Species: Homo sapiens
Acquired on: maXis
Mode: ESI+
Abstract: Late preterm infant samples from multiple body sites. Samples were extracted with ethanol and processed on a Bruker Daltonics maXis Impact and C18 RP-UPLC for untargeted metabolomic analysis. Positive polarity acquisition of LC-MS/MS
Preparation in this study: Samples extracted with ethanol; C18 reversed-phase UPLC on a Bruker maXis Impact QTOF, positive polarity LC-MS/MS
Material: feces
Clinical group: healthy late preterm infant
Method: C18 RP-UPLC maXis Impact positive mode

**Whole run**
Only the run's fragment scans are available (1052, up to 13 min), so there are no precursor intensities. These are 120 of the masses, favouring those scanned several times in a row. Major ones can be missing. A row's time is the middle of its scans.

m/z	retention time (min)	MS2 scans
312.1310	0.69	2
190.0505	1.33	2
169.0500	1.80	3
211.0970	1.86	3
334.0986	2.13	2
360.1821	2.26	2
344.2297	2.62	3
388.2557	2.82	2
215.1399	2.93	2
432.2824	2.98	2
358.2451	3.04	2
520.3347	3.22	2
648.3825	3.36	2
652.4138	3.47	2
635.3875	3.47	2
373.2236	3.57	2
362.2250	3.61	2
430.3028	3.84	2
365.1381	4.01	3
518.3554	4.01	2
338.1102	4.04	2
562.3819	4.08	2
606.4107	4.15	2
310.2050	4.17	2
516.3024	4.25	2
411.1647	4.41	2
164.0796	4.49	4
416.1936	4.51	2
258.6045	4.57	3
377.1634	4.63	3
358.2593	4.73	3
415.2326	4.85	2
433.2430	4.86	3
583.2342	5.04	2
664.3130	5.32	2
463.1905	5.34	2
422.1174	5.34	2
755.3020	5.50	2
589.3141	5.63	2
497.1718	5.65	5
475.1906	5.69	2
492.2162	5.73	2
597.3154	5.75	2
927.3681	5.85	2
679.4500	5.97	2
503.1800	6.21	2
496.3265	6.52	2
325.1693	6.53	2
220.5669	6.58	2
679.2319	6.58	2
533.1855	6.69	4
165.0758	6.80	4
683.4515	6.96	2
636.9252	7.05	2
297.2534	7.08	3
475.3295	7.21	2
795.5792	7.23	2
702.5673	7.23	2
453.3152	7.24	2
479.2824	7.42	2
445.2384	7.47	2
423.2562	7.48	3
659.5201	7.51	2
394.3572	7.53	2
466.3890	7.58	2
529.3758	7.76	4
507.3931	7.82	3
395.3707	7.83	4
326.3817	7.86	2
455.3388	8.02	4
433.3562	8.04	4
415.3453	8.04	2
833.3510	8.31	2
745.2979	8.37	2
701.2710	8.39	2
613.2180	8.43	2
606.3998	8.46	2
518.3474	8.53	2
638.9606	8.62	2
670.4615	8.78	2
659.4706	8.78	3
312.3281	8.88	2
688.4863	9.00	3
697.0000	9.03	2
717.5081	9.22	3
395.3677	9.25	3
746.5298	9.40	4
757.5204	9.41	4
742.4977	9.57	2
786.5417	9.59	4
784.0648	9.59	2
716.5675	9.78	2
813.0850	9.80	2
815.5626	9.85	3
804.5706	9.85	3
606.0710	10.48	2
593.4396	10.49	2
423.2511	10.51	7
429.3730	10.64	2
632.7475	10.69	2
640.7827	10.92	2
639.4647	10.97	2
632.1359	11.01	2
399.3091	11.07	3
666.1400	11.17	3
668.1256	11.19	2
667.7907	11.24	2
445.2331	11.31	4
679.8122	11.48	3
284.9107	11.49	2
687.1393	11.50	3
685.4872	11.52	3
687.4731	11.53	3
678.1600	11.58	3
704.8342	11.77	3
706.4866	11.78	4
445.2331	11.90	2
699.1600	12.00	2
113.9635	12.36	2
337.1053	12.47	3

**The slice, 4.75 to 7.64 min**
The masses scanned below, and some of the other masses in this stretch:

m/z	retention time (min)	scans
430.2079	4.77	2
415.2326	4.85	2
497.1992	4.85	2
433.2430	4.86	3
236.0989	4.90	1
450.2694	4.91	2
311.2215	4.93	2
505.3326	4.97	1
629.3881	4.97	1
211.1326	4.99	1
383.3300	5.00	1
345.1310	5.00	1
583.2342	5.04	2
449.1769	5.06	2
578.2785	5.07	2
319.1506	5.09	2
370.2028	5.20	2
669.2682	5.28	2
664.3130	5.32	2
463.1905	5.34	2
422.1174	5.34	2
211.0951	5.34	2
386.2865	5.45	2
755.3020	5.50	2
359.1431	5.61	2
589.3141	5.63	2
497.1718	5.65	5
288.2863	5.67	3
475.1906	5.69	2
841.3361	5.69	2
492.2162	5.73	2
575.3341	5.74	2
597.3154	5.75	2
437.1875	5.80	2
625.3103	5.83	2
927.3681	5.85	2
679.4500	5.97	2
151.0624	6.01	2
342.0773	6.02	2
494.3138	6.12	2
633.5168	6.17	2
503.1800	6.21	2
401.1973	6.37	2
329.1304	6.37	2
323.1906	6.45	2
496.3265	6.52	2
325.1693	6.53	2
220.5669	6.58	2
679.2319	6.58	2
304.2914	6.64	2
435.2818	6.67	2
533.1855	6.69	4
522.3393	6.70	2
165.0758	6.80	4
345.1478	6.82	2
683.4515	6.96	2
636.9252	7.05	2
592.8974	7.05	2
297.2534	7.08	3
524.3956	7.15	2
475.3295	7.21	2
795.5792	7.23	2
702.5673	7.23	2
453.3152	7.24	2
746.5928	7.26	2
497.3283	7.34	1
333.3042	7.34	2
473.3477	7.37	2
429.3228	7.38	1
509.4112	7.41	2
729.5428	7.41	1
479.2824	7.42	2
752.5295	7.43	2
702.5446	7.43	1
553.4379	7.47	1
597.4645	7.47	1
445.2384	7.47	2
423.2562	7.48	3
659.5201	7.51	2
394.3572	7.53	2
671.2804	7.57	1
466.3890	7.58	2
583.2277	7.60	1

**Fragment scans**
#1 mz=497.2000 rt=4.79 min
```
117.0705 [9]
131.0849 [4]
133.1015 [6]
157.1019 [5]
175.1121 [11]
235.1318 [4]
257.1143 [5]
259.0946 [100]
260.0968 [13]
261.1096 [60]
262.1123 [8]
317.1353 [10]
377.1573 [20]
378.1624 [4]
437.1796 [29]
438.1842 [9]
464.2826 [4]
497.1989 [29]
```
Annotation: Ion formula probably C22H34NaO11+. A better scan would help confirm this.
Peaks:
- m/z 117.0705 C9H9+
- m/z 133.1015 C10H13+
- m/z 157.1019 C12H13+
- m/z 175.1121 C12H15O+
- m/z 257.1143 C14H18NaO3+
- m/z 259.0946 C13H16NaO4+
- m/z 261.1096 C13H18NaO4+
- m/z 317.1353 C16H22NaO5+
- m/z 437.1796 C20H30NaO9+ (loss of C2H4O2)
- m/z 497.1989 C22H34NaO11+ precursor

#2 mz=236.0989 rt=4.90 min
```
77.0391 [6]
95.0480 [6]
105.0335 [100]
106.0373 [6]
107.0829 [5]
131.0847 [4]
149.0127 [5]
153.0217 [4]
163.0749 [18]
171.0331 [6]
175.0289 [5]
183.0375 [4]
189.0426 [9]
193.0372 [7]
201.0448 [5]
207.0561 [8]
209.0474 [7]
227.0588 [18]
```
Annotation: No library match. Formula: undetermined.

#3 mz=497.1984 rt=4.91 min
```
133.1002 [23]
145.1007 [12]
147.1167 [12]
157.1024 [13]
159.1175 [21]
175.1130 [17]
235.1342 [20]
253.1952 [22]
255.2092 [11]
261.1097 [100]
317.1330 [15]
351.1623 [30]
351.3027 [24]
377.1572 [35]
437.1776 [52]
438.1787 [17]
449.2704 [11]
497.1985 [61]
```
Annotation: Reads as metal adduct ion.

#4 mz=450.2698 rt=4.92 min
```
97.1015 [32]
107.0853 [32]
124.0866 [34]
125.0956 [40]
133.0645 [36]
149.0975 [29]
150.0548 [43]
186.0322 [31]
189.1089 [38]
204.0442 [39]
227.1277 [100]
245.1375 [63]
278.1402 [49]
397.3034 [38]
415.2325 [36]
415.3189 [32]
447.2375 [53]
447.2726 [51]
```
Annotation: Ion formula C21H40NO9+; adduct and structure open. A better scan would help confirm this.

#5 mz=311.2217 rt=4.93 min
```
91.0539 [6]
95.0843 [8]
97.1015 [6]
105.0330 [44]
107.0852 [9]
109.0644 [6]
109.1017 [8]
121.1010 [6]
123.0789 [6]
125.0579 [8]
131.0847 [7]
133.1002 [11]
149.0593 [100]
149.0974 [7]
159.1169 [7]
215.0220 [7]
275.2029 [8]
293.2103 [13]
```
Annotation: Ion C18H31O4+, likely [M+H]+ of C18H30O4; structure open.
Peaks:
- m/z 91.0539 C7H7+
- m/z 95.0843 C7H11+
- m/z 97.1015 C7H13+
- m/z 105.0330 C7H5O+
- m/z 107.0852 C8H11+
- m/z 109.0644 C7H9O+
- m/z 109.1017 C8H13+
- m/z 121.1010 C9H13+
- m/z 131.0847 C10H11+
- m/z 133.1002 C10H13+
- m/z 149.0593 C9H9O2+
- m/z 149.0974 C10H13O+
- m/z 159.1169 C12H15+
- m/z 275.2029 C18H27O2+ (loss of 2 H2O)
- m/z 293.2103 C18H29O3+ (loss of H2O)

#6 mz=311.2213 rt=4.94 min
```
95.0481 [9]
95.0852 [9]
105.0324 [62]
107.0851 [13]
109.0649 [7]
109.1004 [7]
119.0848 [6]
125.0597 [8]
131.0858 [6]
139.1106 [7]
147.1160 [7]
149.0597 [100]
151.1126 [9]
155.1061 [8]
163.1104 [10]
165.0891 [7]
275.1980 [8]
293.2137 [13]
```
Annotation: Ion C18H31O4+, likely [M+H]+ of C18H30O4; structure open.
Peaks:
- m/z 95.0481 C6H7O+
- m/z 95.0852 C7H11+
- m/z 105.0324 C7H5O+
- m/z 107.0851 C8H11+
- m/z 109.0649 C7H9O+
- m/z 109.1004 C8H13+
- m/z 119.0848 C9H11+
- m/z 125.0597 C7H9O2+
- m/z 131.0858 C10H11+
- m/z 139.1106 C9H15O+
- m/z 147.1160 C11H15+
- m/z 149.0597 C9H9O2+
- m/z 151.1126 C10H15O+
- m/z 155.1061 C9H15O2+
- m/z 293.2137 C18H29O3+ (loss of H2O)

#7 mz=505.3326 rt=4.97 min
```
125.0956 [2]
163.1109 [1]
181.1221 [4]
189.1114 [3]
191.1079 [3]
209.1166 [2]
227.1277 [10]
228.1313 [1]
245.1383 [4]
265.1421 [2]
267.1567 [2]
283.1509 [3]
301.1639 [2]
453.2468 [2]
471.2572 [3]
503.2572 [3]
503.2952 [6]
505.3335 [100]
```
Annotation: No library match. Formula: undetermined.

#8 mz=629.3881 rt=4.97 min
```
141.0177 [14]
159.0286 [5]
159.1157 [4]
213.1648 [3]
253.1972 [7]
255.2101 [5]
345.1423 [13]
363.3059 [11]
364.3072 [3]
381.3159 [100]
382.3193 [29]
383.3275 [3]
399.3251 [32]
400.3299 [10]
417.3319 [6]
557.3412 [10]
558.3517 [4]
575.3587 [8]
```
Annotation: Ion C33H57O11+, likely [M+H]+ of C33H56O11; structure open. Some main peaks are unassigned, so the spectrum may be mixed.

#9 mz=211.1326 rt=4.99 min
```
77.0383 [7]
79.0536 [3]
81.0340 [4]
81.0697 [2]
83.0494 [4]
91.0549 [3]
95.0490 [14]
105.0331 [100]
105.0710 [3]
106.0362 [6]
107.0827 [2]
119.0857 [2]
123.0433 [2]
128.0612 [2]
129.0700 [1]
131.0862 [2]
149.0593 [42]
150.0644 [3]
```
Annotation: Ion C12H19O3+, likely [M+H]+ of C12H18O3; structure open.
Peaks:
- m/z 77.0383 C6H5+
- m/z 81.0340 C5H5O+
- m/z 95.0490 C6H7O+
- m/z 105.0331 C7H5O+
- m/z 149.0593 C9H9O2+

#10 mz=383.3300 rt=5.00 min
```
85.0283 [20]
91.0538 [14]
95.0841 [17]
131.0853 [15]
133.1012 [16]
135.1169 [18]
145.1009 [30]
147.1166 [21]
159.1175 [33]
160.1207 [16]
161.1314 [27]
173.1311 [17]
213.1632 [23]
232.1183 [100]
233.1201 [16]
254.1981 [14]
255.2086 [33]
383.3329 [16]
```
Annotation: Ion formula probably C27H43O+. A better scan would help confirm this.

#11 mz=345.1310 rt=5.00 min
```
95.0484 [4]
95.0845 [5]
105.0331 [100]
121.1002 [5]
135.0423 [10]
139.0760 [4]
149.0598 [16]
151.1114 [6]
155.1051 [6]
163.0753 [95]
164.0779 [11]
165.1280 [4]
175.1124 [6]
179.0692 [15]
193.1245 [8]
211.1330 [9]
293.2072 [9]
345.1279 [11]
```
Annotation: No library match. Formula: undetermined.

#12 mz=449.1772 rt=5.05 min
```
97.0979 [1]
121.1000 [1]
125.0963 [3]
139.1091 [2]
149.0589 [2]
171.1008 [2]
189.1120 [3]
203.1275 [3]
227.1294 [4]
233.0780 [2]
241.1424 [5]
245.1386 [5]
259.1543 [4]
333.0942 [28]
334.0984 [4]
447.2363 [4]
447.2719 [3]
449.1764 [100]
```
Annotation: Ion formula probably C21H30NaO9+. A better scan would help confirm this.
Peaks:
- m/z 125.0963 C8H13O+
- m/z 139.1091 C7H16NaO+
- m/z 149.0589 C9H9O2+
- m/z 171.1008 C9H15O3+
- m/z 189.1120 C9H17O4+
- m/z 203.1275 C10H19O4+
- m/z 227.1294 C12H19O4+
- m/z 233.0780 C11H14NaO4+
- m/z 245.1386 C12H21O5+
- m/z 259.1543 C13H23O5+
- m/z 333.0942 C15H18NaO7+
- m/z 449.1764 C21H30NaO9+ precursor

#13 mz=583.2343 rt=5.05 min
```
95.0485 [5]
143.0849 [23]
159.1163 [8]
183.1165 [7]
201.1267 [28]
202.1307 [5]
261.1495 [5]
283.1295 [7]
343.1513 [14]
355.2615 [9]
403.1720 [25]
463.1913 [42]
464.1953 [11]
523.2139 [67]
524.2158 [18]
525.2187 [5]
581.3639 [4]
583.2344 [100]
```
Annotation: Ion formula probably C26H40NaO13+.
Peaks:
- m/z 95.0485 C6H7O+
- m/z 143.0849 C11H11+
- m/z 159.1163 C12H15+
- m/z 183.1165 C14H15+
- m/z 261.1495 C16H21O3+
- m/z 283.1295 C16H20NaO3+
- m/z 343.1513 C18H24NaO5+
- m/z 403.1720 C20H28NaO7+
- m/z 463.1913 C22H32NaO9+
- m/z 523.2139 C24H36NaO11+ (loss of C2H4O2)
- m/z 583.2344 C26H40NaO13+ precursor

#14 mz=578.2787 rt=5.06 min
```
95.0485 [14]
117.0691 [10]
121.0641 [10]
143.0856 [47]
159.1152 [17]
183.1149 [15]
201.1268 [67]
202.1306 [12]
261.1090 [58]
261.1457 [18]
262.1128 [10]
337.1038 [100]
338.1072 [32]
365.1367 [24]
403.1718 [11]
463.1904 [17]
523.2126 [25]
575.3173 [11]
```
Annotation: Ion formula probably C26H44NO13+. A better scan would help confirm this. Some main peaks are unassigned, so the spectrum may be mixed.

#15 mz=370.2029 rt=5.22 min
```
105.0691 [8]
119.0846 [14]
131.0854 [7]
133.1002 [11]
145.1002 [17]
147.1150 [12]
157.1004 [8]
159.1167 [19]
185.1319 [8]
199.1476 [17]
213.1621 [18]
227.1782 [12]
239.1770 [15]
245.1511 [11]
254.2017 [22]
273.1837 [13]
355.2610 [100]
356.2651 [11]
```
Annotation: Ion formula C19H32NO4S+; adduct and structure open. A better scan would help confirm this. Some main peaks are unassigned, so the spectrum may be mixed.

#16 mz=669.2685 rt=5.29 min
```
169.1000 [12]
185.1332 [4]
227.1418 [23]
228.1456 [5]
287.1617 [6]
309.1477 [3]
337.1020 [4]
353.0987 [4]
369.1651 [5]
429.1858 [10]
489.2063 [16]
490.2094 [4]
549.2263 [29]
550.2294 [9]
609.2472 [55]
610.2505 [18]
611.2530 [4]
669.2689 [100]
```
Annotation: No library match. Formula: undetermined. Neutral losses: C2H4O2 to 609.2472, C6H12O6 to 489.2063.

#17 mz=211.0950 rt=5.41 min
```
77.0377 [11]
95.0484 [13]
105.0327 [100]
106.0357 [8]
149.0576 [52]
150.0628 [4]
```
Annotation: [M+H]+ of C11H14O4, probably 2-(2-Hydroxyethoxy)ethyl benzoate, O=C(OCCOCCO)c1ccccc1.
Peaks:
- m/z 77.0377 C6H5+ phenyl
- m/z 95.0484 C6H7O+
- m/z 105.0327 C7H5O+ benzoyl
Structure candidates for C11H14O4 [M+H]+, most likely first:
- 2-(2-Hydroxyethoxy)ethyl benzoate, O=C(OCCOCCO)c1ccccc1, p=0.75
- none of these, p=0.25

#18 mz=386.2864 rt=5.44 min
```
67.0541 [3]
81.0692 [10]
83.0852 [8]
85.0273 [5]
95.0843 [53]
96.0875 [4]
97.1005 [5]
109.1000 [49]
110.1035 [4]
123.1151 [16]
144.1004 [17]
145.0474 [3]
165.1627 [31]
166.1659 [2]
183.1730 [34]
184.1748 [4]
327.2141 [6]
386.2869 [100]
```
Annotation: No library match. Formula: undetermined. Neutral losses: C3H9N to 327.2141. By mass alone: 97.1005 C7H13+, 83.0852 C6H11+, 67.0541 C5H7+.

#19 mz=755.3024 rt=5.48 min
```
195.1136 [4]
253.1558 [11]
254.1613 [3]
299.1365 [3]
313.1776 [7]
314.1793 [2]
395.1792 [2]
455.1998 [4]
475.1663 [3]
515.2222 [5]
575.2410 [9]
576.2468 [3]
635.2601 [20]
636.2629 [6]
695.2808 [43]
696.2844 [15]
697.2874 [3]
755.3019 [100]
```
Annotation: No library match. Formula: undetermined. Neutral losses: C2H4O2 to 695.2808, C6H12O6 to 575.2410.

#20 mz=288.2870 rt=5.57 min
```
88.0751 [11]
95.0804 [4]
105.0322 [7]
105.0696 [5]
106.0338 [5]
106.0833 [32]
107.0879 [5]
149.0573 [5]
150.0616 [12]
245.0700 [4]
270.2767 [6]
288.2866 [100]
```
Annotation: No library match. Formula: undetermined. Neutral losses: H2O to 270.2767. By mass alone: 88.0751 C4H10NO+.

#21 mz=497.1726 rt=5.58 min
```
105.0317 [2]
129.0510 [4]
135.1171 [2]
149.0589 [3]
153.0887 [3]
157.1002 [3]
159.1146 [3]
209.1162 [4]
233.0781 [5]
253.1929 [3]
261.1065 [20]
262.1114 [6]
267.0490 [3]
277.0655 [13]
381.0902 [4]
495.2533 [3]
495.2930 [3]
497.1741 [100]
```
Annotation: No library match. Formula: undetermined. By mass alone: 135.1171 C10H15+.

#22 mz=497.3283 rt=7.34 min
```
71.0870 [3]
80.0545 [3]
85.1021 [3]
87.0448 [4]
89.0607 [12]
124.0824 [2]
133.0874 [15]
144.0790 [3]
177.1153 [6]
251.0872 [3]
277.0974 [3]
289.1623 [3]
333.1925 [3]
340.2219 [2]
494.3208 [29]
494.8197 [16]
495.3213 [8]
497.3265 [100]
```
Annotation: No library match. Formula: undetermined. By mass alone: 89.0607 C4H9O2+, 87.0448 C4H7O2+, 85.1021 C6H13+.

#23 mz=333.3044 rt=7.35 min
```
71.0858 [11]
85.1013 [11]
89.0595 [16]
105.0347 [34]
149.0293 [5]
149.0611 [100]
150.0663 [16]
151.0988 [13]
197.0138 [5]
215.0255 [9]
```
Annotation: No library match. Formula: undetermined. By mass alone: 89.0595 C4H9O2+, 85.1013 C6H13+, 71.0858 C5H11+.

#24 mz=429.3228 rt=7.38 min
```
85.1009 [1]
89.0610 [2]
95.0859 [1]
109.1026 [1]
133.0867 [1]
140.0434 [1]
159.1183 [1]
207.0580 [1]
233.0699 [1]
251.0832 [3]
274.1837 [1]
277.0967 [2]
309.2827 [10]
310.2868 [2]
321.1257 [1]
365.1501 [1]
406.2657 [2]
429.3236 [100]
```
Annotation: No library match. Formula: undetermined. By mass alone: 133.0867 C6H13O3+, 95.0859 C7H11+, 89.0610 C4H9O2+, 85.1009 C6H13+.

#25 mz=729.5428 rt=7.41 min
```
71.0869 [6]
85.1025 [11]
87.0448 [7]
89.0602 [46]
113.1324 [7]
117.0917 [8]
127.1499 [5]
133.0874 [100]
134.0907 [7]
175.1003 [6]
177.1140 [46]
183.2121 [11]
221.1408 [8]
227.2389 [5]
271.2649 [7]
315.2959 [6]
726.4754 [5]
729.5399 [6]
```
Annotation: Ion formula probably C37H77O13+. Another ion of the same compound would help confirm this. Some main peaks are unassigned, so the spectrum may be mixed.

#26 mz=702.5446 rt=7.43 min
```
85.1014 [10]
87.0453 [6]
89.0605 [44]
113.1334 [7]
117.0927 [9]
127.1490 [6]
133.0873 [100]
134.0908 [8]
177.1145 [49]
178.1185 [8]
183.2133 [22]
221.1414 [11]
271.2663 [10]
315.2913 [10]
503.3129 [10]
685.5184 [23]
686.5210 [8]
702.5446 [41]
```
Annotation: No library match. Formula: undetermined. Neutral losses: NH3 to 685.5184. By mass alone: 127.1490 C9H19+, 113.1334 C8H17+, 89.0605 C4H9O2+, 87.0453 C4H7O2+, 85.1014 C6H13+.

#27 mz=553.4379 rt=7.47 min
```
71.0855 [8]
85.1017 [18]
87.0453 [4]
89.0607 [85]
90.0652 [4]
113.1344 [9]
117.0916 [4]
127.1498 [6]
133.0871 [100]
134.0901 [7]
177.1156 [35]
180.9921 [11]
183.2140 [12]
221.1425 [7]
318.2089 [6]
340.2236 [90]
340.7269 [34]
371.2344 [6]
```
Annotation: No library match. Formula: undetermined. By mass alone: 89.0607 C4H9O2+, 85.1017 C6H13+, 71.0855 C5H11+.

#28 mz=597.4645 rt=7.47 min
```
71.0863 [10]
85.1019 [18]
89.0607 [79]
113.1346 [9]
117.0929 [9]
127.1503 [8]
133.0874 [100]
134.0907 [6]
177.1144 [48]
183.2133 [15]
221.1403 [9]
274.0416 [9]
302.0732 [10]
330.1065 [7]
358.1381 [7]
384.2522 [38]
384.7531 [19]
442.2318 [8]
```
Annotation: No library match. Formula: undetermined. By mass alone: 89.0607 C4H9O2+, 85.1019 C6H13+, 71.0863 C5H11+.

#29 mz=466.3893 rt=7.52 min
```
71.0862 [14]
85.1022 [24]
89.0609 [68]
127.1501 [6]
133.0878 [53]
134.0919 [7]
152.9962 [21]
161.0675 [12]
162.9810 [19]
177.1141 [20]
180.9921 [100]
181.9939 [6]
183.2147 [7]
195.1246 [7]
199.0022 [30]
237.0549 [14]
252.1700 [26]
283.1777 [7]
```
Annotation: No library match. Formula: undetermined. By mass alone: 89.0609 C4H9O2+, 85.1022 C6H13+, 71.0862 C5H11+.

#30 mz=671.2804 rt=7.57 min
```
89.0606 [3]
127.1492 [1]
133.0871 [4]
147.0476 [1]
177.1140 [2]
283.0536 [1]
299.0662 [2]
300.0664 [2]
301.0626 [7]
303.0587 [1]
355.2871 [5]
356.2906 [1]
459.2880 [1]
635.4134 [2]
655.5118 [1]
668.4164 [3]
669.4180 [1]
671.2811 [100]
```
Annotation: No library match. Formula: undetermined. By mass alone: 127.1492 C9H19+, 89.0606 C4H9O2+.

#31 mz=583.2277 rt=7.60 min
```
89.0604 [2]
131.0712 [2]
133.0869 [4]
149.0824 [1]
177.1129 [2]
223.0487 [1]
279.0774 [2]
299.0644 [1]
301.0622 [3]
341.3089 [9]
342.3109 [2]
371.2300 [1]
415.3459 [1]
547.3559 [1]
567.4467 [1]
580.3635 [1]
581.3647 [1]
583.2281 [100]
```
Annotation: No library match. Formula: undetermined. By mass alone: 89.0604 C4H9O2+.

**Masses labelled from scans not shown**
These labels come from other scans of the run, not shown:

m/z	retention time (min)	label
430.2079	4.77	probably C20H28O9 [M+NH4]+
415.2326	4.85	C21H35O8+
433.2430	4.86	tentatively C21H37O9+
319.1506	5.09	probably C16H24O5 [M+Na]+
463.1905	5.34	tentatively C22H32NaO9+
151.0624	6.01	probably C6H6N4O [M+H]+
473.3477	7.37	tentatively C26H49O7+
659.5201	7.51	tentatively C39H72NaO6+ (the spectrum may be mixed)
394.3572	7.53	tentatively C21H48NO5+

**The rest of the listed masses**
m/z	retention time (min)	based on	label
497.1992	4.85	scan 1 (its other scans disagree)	tentatively C22H34NaO11+
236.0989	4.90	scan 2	unknown
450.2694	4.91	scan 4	probably C21H40NO9+
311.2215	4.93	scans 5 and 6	probably C18H30O4 [M+H]+
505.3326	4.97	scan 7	unknown
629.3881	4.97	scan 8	probably C33H56O11 [M+H]+ (the spectrum may be mixed)
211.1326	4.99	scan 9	probably C12H18O3 [M+H]+
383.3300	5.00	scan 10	tentatively C27H43O+
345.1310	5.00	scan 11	unknown
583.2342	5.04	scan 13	tentatively C26H40NaO13+
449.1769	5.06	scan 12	tentatively C21H30NaO9+
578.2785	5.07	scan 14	tentatively C26H44NO13+ (the spectrum may be mixed)
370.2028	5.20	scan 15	probably C19H32NO4S+ (the spectrum may be mixed)
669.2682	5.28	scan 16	unknown
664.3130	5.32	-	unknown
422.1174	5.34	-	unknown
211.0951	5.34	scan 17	likely 2-(2-Hydroxyethoxy)ethyl benzoate, C11H14O4 [M+H]+, usually a lab contaminant
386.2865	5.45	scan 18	unknown
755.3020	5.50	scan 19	unknown
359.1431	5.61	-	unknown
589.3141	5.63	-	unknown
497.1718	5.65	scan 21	unknown
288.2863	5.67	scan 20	unknown
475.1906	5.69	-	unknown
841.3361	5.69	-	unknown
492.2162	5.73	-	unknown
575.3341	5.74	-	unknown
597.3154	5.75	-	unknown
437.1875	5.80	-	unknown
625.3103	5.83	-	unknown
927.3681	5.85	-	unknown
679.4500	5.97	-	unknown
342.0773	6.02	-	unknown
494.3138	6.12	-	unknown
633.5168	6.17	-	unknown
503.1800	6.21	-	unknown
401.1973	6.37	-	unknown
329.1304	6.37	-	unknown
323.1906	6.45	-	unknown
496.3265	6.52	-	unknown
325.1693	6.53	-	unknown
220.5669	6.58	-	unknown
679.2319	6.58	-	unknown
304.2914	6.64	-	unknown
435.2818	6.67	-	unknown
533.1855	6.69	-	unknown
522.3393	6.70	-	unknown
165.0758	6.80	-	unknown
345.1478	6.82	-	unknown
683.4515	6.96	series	likely a PEG-type polymer or detergent, in a series 44.026 Da apart in neutral mass
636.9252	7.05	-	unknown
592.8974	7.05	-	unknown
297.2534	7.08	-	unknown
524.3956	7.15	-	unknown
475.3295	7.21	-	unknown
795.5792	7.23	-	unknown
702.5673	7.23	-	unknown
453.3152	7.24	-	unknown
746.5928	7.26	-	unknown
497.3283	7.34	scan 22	unknown
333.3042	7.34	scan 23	unknown
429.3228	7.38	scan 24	unknown
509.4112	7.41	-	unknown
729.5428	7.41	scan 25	tentatively C37H77O13+ (the spectrum may be mixed)
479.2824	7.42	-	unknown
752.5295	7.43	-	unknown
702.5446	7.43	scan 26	unknown
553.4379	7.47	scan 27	unknown
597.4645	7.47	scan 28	unknown
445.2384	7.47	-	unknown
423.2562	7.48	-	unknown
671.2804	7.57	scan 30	unknown
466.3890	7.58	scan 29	unknown
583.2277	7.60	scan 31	unknown